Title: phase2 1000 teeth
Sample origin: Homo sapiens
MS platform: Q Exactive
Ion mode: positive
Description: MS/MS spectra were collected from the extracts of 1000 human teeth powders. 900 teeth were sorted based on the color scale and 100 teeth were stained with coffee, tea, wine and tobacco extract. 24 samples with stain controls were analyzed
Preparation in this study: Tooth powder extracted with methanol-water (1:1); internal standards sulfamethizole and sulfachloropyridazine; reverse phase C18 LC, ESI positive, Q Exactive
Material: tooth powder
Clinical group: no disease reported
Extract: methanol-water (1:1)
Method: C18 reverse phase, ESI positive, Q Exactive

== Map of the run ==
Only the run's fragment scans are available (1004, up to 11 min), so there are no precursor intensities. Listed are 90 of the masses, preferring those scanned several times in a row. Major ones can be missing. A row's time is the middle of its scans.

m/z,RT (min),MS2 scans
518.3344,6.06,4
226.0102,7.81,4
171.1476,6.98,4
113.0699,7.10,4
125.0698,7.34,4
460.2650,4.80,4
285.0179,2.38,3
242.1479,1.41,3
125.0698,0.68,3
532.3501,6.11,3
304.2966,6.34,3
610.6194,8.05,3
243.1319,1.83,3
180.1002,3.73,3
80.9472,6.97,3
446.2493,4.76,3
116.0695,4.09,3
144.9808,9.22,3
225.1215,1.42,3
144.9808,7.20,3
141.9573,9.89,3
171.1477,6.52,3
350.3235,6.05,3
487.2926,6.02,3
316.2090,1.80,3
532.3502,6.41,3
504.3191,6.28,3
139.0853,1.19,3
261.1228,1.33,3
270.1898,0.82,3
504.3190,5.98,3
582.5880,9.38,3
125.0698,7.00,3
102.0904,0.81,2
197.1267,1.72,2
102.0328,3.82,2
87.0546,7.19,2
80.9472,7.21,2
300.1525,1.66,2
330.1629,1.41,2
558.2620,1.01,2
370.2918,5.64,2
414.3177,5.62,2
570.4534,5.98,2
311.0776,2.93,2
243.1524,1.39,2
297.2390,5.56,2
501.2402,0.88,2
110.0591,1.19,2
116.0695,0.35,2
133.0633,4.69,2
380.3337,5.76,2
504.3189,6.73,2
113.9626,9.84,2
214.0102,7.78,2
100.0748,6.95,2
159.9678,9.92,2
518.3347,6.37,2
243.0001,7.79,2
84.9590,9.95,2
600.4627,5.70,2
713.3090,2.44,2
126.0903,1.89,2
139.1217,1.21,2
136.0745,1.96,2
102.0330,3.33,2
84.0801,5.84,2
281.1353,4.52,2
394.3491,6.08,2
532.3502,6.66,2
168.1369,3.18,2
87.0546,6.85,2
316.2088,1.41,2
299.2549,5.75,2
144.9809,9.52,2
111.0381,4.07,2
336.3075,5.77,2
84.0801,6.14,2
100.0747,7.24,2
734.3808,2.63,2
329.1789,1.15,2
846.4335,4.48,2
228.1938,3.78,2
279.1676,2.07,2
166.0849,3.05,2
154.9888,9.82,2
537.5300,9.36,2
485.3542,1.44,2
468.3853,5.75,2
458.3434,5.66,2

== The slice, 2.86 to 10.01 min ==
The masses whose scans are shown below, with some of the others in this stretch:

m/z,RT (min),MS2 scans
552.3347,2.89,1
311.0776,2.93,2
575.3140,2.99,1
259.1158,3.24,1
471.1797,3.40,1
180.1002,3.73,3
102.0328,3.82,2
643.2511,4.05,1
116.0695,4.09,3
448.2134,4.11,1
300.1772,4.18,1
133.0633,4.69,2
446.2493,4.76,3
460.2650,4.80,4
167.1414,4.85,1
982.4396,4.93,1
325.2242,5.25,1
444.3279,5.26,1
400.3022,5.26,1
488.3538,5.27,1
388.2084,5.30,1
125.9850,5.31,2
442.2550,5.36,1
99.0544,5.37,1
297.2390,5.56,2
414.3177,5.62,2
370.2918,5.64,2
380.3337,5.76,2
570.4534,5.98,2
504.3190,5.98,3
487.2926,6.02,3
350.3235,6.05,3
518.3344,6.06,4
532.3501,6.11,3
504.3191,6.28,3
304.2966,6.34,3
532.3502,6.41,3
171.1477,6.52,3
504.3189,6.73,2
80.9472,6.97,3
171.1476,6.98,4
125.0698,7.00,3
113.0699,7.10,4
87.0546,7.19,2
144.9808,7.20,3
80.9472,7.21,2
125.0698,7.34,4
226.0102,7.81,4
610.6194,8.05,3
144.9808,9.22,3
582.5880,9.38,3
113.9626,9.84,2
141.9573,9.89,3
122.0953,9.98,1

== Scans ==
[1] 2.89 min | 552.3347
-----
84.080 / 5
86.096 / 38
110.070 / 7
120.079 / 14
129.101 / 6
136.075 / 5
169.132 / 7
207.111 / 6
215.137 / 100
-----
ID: Ion formula probably C27H46N5O7+.
Annotated peaks: 84.080: C5H10N+ | 86.096: C5H12N+ | 110.070: C5H8N3+ | 120.079: C8H10N+ | 129.101: C6H13N2O+ | 136.075: C8H10NO+ | 169.132: C9H17N2O+ | 207.111: C11H15N2O2+ | 215.137: C10H19N2O3+

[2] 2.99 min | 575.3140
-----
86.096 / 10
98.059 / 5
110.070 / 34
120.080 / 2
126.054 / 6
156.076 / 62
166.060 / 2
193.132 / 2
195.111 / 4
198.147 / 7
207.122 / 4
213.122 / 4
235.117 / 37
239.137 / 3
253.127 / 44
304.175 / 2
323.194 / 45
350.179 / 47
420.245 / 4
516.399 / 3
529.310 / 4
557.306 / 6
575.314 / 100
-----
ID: C28H43N6O7+; most likely C28H42N6O7 as [M+H]+. No structure assigned.
Annotated peaks: 86.096: C5H12N+ | 98.059: C5H8NO+ | 110.070: C5H8N3+ | 126.054: C6H8NO2+ | 156.076: C6H10N3O2+ | 195.111: C10H15N2O2+ | 198.147: C11H20NO2+ | 207.122: C10H15N4O+ | 213.122: C10H17N2O3+ | 235.117: C11H15N4O2+ | 239.137: C12H19N2O3+ | 253.127: C11H17N4O3+ | 323.194: C17H27N2O4+ | 350.179: C16H24N5O4+ | 420.245: C22H34N3O5+ | 529.310: C27H41N6O5+ | 575.314: C28H43N6O7+ (precursor)

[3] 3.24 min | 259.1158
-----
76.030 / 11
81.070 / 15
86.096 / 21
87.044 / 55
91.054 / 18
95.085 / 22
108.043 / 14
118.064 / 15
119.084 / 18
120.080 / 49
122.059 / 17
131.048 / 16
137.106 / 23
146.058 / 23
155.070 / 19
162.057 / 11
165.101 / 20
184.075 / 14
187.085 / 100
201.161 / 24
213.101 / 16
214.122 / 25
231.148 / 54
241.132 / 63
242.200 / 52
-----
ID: Fragments with one fitting formula: 165.101 C9H13N2O+, 137.106 C8H13N2+, 122.059 C7H8NO+, 120.080 C8H10N+, 119.084 C9H11+, 118.064 C8H8N+, 108.043 C6H6NO+, 95.085 C7H11+, 91.054 C7H7+, 87.044 C4H7O2+, 86.096 C5H12N+, 81.070 C6H9+. Often a marker: 120.080 (phenylalanine immonium), 91.054 (benzyl or tropylium); isomers are possible. Formula: undetermined. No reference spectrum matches.

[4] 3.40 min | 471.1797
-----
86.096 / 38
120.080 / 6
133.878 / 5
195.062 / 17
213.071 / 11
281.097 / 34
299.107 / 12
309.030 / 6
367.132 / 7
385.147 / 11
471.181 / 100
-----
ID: Fragments with one fitting formula: 120.080 C8H10N+, 86.096 C5H12N+. Often a marker: 120.080 (phenylalanine immonium), 86.096 (leucine or isoleucine immonium); isomers are possible. Formula: undetermined. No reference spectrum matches.

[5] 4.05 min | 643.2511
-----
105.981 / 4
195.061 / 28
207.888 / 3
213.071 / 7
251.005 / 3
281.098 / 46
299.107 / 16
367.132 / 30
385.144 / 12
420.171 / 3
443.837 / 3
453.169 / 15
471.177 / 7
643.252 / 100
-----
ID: [M+Na]+ of C28H44O15, probably CC(O)CC(=O)OC(C)CC(=O)OC(C)CC(=O)OC(C)CC(=O)OC(C)CC(=O)OC(C)CC(=O)OC(C)CC(=O)O.
Candidates for C28H44O15 [M+Na]+, with the chance of each: CC(O)CC(=O)OC(C)CC(=O)OC(C)CC(=O)OC(C)CC(=O)OC(C)CC(=O)OC(C)CC(=O)OC(C)CC(=O)O (79%) | something else (21%)
Annotated peaks: 195.061: C8H12NaO4+ | 213.071: C8H14NaO5+ | 281.098: C12H18NaO6+ | 299.107: C12H20NaO7+ | 367.132: C16H24NaO8+ | 385.144: C16H26NaO9+ | 453.169: C20H30NaO10+ | 643.252: C28H44NaO15+ (precursor)

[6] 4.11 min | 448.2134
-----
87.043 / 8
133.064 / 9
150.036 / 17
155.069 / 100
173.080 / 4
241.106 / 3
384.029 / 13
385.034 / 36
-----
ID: Ion formula probably C20H34NO10+.
Candidates for C20H30O10 [M+NH4]+, with the chance of each: CCC(O)COC(=O)C1CCCCC1C(=O)OCC(O)COC(=O)C=CC(=O)OC (18%) | something else (82%)
Annotated peaks: 87.043: C4H7O2+ | 133.064: C9H9O+ | 155.069: C8H11O3+ | 173.080: C8H13O4+

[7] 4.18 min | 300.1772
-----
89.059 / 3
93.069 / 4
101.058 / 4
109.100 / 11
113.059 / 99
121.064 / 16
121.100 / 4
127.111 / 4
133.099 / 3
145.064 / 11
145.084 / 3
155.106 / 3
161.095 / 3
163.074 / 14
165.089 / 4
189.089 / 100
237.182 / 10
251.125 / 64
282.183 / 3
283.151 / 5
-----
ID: C15H26NO5+; most likely C15H22O5 as [M+NH4]+. No structure assigned.
Annotated peaks: 109.100: C8H13+ | 113.059: C6H9O2+ | 121.064: C8H9O+ | 145.064: C10H9O+ | 163.074: C10H11O2+ | 189.089: C12H13O2+ | 251.125: C14H19O4+ | 283.151: C15H23O5+

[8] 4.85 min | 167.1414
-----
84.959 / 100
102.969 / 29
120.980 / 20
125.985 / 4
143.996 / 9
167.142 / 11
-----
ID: Composition C11H19O+; not identified further. A better scan would help confirm this. Some main peaks are unassigned, so the spectrum may be mixed.

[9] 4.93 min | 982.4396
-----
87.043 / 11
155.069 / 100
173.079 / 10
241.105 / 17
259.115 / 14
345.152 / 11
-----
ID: C44H72NO23+; most likely C44H68O23 as [M+NH4]+. No structure assigned.
Candidates for C44H68O23 [M+NH4]+, with the chance of each: CC(O)CC(=O)OC(C)CC(=O)OC(C)CC(=O)OC(C)CC(=O)OC(C)CC(=O)OC(C)CC(=O)OC(C)CC(=O)OC(C)CC(=O)OC(C)CC(=O)OC(C)CC(=O)OC(C)CC(=O)O (in silico) (20%) | something else (80%)
Annotated peaks: 87.043: C4H7O2+ | 155.069: C8H11O3+ | 173.079: C8H13O4+ | 241.105: C12H17O5+ | 259.115: C12H19O6+ | 345.152: C16H25O8+

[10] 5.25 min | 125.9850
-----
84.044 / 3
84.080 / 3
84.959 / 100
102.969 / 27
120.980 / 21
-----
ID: Probably not a sample metabolite as such: calcium adduct ion, CaC3H4NO2+.

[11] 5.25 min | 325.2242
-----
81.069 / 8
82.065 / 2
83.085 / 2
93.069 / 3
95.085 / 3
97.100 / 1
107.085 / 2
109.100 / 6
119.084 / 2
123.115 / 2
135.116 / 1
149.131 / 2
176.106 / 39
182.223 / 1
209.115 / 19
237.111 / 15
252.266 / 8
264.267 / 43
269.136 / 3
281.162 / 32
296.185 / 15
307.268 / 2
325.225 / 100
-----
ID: Composition C21H29N2O+; not identified further.
Annotated peaks: 81.069: C6H9+ | 82.065: C5H8N+ | 83.085: C6H11+ | 93.069: C7H9+ | 95.085: C7H11+ | 107.085: C8H11+ | 109.100: C8H13+ | 119.084: C9H11+ | 123.115: C9H15+ | 149.131: C11H17+ | 176.106: C11H14NO+ | 281.162: C18H21N2O+ | 296.185: C19H24N2O+• | 325.225: C21H29N2O+ (precursor)

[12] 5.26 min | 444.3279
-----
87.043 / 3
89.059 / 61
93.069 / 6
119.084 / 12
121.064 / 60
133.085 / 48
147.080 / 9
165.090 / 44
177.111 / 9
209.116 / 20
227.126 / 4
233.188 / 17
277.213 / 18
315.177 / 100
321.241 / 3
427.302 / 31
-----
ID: [M+NH4]+ of C24H42O6, probably CC(C)(C)CC(C)(C)c1ccc(OCCOCCOCCOCCOCCO)cc1.
Candidates for C24H42O6 [M+NH4]+, with the chance of each: CC(C)(C)CC(C)(C)c1ccc(OCCOCCOCCOCCOCCO)cc1 (76%) | something else (24%)
Annotated peaks: 93.069: C7H9+ | 119.084: C9H11+ | 121.064: C8H9O+ | 147.080: C10H11O+ | 165.090: C10H13O2+ | 209.116: C12H17O3+ | 233.188: C16H25O+ from *CCOc1ccc(C(C)(C)CC(C)(C)C)cc1 | 315.177: C16H27O6+ from *c1ccc(OCCOCCOCCOCCOCCO)cc1 | 427.302: C24H43O6+

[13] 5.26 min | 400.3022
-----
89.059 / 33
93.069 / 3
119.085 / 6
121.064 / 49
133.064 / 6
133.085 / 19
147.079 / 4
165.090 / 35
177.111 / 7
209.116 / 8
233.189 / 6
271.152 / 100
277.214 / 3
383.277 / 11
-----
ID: [M+NH4]+ of C22H38O5, probably Triton X-45(n=4), CC(C)(C)CC(C)(C)c1ccc(OCCOCCOCCOCCO)cc1. Likely class: Benzene and substituted derivatives.
Candidates for C22H38O5 [M+NH4]+, with the chance of each: Triton X-45(n=4), CC(C)(C)CC(C)(C)c1ccc(OCCOCCOCCOCCO)cc1 (79%) | something else (21%)
Annotated peaks: 119.085: C9H11+ | 121.064: C8H9O+ | 133.064: C9H9O+ | 147.079: C10H11O+ | 165.090: C10H13O2+ | 209.116: C12H17O3+ | 271.152: C14H23O5+ from *c1ccc(OCCOCCOCCOCCO)cc1 | 383.277: C22H39O5+

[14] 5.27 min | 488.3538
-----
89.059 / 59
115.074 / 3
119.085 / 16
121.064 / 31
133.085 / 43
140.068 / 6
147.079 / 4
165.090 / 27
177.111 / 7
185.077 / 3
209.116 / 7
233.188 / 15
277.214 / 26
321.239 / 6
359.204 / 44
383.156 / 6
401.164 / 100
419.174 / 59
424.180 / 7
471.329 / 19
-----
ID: Composition C26H50NO7+; not identified further.
Annotated peaks: 119.085: C9H11+ | 121.064: C8H9O+ | 165.090: C10H13O2+ | 209.116: C12H17O3+ | 233.188: C16H25O+ | 359.204: C18H31O7+ | 471.329: C26H47O7+

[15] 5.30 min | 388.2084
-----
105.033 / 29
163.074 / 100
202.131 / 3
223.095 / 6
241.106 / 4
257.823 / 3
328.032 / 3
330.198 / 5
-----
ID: Ion formula probably C22H30NO5+.
Annotated peaks: 105.033: C7H5O+ | 163.074: C10H11O2+ | 223.095: C12H15O4+

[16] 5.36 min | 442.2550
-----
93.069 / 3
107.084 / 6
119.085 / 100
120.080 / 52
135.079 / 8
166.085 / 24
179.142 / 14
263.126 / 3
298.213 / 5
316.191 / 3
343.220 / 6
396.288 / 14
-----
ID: C26H36NO5+; most likely C26H35NO5 as [M+H]+. No structure assigned.
Annotated peaks: 107.084: C8H11+ | 119.085: C9H11+ | 120.080: C8H10N+ | 135.079: C9H11O+ | 166.085: C9H12NO2+ | 179.142: C12H19O+

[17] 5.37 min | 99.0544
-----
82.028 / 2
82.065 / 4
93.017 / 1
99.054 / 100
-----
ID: C4H7N2O+; most likely C4H6N2O as [M+H]+. No structure assigned.

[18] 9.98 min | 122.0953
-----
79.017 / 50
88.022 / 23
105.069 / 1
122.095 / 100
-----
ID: Composition C8H12N+; not identified further. A better scan would help confirm this.

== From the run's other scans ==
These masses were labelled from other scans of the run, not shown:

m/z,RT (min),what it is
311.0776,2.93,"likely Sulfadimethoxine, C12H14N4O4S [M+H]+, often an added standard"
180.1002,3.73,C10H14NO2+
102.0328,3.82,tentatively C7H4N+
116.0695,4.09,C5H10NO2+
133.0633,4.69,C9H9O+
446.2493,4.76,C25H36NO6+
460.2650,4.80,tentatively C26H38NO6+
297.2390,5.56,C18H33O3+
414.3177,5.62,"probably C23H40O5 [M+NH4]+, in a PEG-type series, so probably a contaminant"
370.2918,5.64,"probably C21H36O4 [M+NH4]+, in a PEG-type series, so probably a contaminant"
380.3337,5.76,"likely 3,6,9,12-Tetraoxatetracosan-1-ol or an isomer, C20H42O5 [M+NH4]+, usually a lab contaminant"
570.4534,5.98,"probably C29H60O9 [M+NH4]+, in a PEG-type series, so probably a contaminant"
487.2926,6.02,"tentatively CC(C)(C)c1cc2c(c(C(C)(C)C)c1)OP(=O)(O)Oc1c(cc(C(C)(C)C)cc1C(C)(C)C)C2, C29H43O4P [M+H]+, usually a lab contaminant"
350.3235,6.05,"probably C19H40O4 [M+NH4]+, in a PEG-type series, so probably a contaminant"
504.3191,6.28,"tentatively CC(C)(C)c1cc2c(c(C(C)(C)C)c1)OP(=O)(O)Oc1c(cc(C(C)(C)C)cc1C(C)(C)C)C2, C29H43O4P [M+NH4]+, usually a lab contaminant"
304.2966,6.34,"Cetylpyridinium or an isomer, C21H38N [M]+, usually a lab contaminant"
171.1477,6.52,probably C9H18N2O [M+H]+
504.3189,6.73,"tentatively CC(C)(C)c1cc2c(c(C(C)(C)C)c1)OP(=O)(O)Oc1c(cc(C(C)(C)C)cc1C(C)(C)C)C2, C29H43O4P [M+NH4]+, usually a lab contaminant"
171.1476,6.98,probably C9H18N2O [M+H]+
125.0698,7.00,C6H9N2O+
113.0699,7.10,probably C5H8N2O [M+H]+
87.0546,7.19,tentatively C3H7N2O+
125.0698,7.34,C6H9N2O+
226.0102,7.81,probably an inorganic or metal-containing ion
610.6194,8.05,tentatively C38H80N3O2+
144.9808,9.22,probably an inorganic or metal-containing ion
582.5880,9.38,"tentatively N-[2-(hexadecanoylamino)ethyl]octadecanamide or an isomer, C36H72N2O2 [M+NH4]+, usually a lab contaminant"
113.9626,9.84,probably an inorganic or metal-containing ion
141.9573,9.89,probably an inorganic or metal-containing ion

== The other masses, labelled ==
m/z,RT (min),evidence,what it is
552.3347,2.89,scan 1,tentatively C27H46N5O7+
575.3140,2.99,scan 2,probably C28H42N6O7 [M+H]+
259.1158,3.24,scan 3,unknown
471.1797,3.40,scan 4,unknown
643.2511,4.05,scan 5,"likely CC(O)CC(=O)OC(C)CC(=O)OC(C)CC(=O)OC(C)CC(=O)OC(C)CC(=O)OC(C)CC(=O)OC(C)CC(=O)O, C28H44O15 [M+Na]+, usually a lab contaminant"
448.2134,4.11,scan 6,tentatively C20H34NO10+
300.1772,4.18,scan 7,probably C15H22O5 [M+NH4]+
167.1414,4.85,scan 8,probably C11H19O+ (the spectrum may be mixed)
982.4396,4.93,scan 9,probably C44H68O23 [M+NH4]+
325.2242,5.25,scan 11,C21H29N2O+
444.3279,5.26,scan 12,"likely CC(C)(C)CC(C)(C)c1ccc(OCCOCCOCCOCCOCCO)cc1, C24H42O6 [M+NH4]+, usually a lab contaminant"
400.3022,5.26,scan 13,"likely Triton X-45(n=4), C22H38O5 [M+NH4]+, usually a lab contaminant"
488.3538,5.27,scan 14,C26H50NO7+
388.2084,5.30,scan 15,tentatively C22H30NO5+
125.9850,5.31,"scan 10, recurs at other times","probably a calcium adduct ion (perhaps background, or a peak's tail)"
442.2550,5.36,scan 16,probably C26H35NO5 [M+H]+
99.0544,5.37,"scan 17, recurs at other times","probably C4H6N2O [M+H]+ (perhaps background, or a peak's tail)"
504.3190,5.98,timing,"probably [M+NH4]+ of the molecule that gives 487.2926 (C29H43O4P), usually a lab contaminant"
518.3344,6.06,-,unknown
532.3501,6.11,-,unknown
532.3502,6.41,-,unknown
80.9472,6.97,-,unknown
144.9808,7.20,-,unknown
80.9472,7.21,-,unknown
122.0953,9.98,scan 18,probably C8H12N+

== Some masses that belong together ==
- At 6.02 min, 2 masses probably come from one molecule, tentatively CC(C)(C)c1cc2c(c(C(C)(C)C)c1)OP(=O)(O)Oc1c(cc(C(C)(C)C)cc1C(C)(C)C)C2 (C29H43O4P), usually a lab contaminant: 487.2926 [M+H]+ and 504.3190 [M+NH4]+.